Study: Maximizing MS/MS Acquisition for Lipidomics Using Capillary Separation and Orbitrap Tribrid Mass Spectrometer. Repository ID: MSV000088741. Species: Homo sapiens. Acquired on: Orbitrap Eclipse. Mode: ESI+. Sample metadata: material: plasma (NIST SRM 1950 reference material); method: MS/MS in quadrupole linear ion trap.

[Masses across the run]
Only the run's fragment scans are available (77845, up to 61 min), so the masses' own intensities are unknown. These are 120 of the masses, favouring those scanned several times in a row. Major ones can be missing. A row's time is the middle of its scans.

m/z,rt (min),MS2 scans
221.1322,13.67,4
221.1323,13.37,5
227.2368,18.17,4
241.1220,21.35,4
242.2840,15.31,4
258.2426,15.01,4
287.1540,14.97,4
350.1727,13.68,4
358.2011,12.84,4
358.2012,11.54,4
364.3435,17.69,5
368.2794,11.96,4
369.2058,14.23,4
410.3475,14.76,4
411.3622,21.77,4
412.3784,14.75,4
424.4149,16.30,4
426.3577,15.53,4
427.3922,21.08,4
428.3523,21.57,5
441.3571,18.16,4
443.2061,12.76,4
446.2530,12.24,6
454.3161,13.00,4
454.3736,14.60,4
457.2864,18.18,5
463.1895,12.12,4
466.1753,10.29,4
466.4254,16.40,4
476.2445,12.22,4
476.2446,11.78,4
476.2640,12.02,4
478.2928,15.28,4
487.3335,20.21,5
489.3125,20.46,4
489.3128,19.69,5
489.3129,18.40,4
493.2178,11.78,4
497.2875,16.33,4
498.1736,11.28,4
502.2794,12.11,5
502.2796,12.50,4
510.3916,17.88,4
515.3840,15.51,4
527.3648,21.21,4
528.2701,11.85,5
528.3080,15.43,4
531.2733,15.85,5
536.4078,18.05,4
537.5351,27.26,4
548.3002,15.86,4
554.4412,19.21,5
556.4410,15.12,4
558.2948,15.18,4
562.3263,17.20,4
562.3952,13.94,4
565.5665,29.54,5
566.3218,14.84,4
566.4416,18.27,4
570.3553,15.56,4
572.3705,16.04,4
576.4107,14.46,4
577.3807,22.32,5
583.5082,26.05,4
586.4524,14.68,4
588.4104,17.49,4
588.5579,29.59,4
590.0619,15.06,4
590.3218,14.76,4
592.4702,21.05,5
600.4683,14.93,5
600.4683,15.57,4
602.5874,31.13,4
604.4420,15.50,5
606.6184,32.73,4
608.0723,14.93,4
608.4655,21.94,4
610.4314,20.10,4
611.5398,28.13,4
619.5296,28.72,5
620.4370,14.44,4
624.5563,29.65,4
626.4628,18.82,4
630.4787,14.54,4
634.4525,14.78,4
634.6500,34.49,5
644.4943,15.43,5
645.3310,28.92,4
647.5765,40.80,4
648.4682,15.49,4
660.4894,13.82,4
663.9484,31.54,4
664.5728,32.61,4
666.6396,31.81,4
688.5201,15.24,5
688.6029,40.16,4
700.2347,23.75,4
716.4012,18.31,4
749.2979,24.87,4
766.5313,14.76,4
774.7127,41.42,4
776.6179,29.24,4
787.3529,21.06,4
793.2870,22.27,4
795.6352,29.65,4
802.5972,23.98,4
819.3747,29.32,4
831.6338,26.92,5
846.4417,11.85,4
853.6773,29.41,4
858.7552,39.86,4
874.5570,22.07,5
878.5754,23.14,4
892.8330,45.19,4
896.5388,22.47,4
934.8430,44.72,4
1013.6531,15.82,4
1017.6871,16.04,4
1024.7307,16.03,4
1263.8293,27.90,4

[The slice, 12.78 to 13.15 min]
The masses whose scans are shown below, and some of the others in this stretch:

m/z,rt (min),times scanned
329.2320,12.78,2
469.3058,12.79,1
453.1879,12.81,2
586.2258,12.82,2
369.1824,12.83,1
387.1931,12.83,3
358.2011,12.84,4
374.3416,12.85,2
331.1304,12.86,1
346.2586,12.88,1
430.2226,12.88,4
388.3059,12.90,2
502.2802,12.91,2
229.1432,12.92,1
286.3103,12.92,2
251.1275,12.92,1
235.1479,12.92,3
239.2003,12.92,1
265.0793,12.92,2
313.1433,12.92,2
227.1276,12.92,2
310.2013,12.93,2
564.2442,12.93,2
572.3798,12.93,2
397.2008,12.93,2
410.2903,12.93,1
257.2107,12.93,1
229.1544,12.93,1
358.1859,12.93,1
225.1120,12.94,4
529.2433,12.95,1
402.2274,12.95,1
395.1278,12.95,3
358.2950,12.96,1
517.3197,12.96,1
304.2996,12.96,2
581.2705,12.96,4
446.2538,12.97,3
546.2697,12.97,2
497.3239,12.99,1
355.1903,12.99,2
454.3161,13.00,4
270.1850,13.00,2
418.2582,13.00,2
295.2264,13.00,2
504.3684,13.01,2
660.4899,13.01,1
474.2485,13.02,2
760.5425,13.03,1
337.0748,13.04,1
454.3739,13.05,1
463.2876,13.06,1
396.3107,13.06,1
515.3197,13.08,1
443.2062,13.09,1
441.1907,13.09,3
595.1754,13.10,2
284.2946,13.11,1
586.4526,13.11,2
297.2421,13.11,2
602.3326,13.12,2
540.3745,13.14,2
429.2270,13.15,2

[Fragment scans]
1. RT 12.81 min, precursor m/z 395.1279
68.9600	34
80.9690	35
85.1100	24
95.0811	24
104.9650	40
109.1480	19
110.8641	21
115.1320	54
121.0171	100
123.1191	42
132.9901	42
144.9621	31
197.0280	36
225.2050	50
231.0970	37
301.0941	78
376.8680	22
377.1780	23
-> Unknown.

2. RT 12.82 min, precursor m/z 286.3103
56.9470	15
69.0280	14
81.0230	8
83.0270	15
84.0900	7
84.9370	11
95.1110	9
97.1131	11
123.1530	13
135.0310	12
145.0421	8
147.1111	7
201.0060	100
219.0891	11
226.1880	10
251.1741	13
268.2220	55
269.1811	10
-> Tentative composition C18H40NO+. Much of the strong signal is not assigned to this ion.

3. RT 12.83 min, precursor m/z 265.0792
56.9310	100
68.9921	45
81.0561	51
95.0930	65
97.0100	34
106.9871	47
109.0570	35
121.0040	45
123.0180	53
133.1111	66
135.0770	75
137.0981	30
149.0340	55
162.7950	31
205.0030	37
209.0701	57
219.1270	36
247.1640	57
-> Not annotated.

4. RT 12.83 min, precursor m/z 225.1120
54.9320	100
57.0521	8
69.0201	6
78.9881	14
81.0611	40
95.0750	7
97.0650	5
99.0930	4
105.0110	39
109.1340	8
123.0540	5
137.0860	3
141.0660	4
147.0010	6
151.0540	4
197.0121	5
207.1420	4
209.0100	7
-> Ion formula C12H17O4+; adduct and structure open. A better scan would help confirm this.

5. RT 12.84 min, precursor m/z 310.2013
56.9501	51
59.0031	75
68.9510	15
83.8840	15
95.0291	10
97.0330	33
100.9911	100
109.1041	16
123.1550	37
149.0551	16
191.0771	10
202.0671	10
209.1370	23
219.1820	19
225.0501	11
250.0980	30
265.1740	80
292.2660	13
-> Tentative composition C17H28NO4+. Much of the strong signal is not assigned to this ion.

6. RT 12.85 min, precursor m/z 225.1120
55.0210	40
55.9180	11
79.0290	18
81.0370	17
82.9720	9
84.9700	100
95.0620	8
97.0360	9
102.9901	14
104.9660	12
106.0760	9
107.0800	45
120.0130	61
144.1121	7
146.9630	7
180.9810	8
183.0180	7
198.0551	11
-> Ion formula C12H17O4+; adduct and structure open. A better scan would help confirm this. Much of the strong signal is not assigned to this ion.

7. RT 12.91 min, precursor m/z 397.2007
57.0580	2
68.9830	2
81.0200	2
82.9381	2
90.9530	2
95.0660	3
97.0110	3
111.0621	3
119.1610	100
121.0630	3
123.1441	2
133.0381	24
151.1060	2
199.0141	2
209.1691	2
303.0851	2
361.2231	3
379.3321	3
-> Ion formula C24H29O5+; adduct and structure open. A better scan would help confirm this. Much of the strong signal is not assigned to this ion.

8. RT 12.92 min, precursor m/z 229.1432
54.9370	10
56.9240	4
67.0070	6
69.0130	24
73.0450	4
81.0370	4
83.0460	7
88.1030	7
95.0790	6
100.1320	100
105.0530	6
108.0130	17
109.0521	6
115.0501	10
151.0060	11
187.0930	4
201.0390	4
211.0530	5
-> Tentative composition C12H21O4+. This ion alone may not settle the call. Much of the strong signal is not assigned to this ion.

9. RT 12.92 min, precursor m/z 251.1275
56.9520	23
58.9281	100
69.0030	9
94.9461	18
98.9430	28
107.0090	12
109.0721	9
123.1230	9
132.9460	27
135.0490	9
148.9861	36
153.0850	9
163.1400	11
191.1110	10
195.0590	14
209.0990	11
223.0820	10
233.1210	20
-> Tentative composition C14H19O4+. A better scan would help confirm this. Much of the strong signal is not assigned to this ion.

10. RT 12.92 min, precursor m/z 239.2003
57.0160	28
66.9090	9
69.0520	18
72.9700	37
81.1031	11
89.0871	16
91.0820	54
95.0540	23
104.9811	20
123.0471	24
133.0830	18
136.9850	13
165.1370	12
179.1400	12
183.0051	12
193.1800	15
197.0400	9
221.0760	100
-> Tentative composition C15H27O2+. This ion alone may not settle the call. Much of the strong signal is not assigned to this ion.

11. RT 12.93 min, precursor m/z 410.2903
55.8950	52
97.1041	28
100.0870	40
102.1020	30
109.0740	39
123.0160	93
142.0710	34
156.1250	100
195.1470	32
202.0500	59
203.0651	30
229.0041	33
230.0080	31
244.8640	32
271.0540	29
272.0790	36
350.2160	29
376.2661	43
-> Unassigned.

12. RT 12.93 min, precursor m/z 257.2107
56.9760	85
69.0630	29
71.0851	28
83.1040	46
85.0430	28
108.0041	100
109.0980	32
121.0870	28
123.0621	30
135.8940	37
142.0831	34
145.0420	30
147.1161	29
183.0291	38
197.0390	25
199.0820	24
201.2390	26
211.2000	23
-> No confident match or formula.

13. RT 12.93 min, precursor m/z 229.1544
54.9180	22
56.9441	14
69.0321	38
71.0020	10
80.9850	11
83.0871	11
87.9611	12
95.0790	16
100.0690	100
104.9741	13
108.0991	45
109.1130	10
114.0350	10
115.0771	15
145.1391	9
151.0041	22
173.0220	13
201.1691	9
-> Tentative composition C11H21N2O3+. A better scan would help confirm this.

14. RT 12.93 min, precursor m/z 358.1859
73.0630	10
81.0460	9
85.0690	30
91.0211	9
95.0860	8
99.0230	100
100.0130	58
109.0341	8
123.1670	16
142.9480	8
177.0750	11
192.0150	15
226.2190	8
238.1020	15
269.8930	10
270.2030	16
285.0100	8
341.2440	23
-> Tentative composition C17H28NO7+. Much of the strong signal is not assigned to this ion.

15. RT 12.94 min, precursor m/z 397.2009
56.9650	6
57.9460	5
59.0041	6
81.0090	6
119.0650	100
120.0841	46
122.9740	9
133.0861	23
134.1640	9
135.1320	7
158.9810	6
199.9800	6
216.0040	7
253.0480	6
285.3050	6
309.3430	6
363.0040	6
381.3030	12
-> Ion formula C24H29O5+; adduct and structure open. A better scan would help confirm this. Much of the strong signal is not assigned to this ion.

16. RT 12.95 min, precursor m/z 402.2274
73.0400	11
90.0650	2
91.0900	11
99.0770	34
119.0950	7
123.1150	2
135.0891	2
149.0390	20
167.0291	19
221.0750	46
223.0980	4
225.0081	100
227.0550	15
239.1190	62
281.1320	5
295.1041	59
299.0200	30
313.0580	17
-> Likely siloxane background ion. A better scan would help confirm this.

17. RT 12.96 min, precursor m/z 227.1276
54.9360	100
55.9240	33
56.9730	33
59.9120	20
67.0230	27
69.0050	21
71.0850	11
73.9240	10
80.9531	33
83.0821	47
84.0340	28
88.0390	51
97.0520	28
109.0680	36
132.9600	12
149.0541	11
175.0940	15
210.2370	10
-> Ion formula C12H19O4+; adduct and structure open. A better scan would help confirm this. Much of the strong signal is not assigned to this ion.

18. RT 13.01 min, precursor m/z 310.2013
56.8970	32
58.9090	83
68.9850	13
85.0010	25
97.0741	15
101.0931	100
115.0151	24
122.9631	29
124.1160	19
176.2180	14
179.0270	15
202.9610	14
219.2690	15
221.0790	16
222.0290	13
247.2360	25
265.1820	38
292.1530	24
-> Tentative composition C17H28NO4+. Much of the strong signal is not assigned to this ion.

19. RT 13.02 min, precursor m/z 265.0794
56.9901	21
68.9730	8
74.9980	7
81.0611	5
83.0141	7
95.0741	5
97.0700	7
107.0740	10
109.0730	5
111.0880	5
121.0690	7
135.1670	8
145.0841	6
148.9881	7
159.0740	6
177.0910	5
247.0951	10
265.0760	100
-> No confident match or formula.

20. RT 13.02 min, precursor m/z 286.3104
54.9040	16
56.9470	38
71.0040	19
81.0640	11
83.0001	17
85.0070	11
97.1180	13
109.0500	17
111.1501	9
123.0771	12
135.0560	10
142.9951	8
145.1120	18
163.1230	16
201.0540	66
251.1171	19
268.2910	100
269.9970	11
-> Tentative composition C18H40NO+. Much of the strong signal is not assigned to this ion.

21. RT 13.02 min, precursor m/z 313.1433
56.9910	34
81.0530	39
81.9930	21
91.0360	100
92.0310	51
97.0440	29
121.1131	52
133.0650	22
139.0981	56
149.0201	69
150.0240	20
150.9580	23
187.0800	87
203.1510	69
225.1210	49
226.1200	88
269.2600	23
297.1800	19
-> Tentative composition C19H21O4+. Much of the strong signal is not assigned to this ion.

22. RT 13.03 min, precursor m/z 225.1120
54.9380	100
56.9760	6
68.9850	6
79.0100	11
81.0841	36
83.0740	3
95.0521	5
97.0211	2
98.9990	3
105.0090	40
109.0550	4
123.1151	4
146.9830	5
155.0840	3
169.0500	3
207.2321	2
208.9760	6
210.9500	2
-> Tentative composition C12H17O4+. A better scan would help confirm this.

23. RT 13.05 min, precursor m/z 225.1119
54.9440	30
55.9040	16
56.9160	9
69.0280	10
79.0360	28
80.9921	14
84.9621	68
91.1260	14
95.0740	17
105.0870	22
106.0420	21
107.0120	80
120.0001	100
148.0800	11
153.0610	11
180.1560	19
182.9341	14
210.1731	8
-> Tentative composition C12H17O4+. A better scan would help confirm this. Much of the strong signal is not assigned to this ion.

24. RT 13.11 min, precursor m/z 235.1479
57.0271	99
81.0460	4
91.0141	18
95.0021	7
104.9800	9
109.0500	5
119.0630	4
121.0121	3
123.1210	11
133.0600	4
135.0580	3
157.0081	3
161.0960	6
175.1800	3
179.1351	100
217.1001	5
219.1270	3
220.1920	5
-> Tentative composition C18H19+. A better scan would help confirm this.

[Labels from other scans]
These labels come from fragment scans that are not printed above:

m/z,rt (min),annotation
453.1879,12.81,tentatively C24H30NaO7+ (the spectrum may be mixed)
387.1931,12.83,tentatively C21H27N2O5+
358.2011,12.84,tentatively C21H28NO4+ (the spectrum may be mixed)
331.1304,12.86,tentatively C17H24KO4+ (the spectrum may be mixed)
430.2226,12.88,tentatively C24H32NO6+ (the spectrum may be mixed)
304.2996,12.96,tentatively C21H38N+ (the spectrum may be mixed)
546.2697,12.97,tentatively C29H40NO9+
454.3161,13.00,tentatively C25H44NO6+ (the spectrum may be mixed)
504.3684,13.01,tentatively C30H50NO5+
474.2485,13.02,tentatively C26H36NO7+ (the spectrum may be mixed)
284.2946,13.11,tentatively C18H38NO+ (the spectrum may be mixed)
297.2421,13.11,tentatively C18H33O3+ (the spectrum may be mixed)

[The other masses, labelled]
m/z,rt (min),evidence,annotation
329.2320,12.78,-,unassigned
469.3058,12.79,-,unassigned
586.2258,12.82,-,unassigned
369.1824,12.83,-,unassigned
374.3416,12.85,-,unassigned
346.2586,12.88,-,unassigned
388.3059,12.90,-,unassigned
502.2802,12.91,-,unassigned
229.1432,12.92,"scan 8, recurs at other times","tentatively C12H21O4+ (the spectrum may be mixed) (perhaps background, or a peak's tail)"
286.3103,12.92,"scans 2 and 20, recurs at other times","tentatively C18H40NO+ (the spectrum may be mixed) (perhaps background, or a peak's tail)"
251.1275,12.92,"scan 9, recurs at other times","tentatively C14H19O4+ (the spectrum may be mixed) (perhaps background, or a peak's tail)"
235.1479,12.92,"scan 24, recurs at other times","tentatively C18H19+ (perhaps background, or a peak's tail)"
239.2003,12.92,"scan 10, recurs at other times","tentatively C15H27O2+ (the spectrum may be mixed) (perhaps background, or a peak's tail)"
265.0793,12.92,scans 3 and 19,unassigned
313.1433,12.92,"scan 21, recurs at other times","tentatively C19H21O4+ (the spectrum may be mixed) (perhaps background, or a peak's tail)"
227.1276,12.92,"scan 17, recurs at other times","probably C12H19O4+ (the spectrum may be mixed) (perhaps background, or a peak's tail)"
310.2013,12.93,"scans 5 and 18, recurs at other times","tentatively C17H28NO4+ (the spectrum may be mixed) (perhaps background, or a peak's tail)"
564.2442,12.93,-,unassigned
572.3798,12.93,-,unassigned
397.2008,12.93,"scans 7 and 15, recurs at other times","probably C24H29O5+ (the spectrum may be mixed) (perhaps background, or a peak's tail)"
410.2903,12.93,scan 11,unassigned
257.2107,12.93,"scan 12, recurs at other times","unassigned (perhaps background, or a peak's tail)"
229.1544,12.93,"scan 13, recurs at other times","tentatively C11H21N2O3+ (perhaps background, or a peak's tail)"
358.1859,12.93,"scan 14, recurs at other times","tentatively C17H28NO7+ (the spectrum may be mixed) (perhaps background, or a peak's tail)"
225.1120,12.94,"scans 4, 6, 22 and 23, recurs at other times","probably C12H17O4+ (perhaps background, or a peak's tail)"
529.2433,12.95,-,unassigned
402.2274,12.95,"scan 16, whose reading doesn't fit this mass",unassigned
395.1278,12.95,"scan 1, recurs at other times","unassigned (perhaps background, or a peak's tail)"
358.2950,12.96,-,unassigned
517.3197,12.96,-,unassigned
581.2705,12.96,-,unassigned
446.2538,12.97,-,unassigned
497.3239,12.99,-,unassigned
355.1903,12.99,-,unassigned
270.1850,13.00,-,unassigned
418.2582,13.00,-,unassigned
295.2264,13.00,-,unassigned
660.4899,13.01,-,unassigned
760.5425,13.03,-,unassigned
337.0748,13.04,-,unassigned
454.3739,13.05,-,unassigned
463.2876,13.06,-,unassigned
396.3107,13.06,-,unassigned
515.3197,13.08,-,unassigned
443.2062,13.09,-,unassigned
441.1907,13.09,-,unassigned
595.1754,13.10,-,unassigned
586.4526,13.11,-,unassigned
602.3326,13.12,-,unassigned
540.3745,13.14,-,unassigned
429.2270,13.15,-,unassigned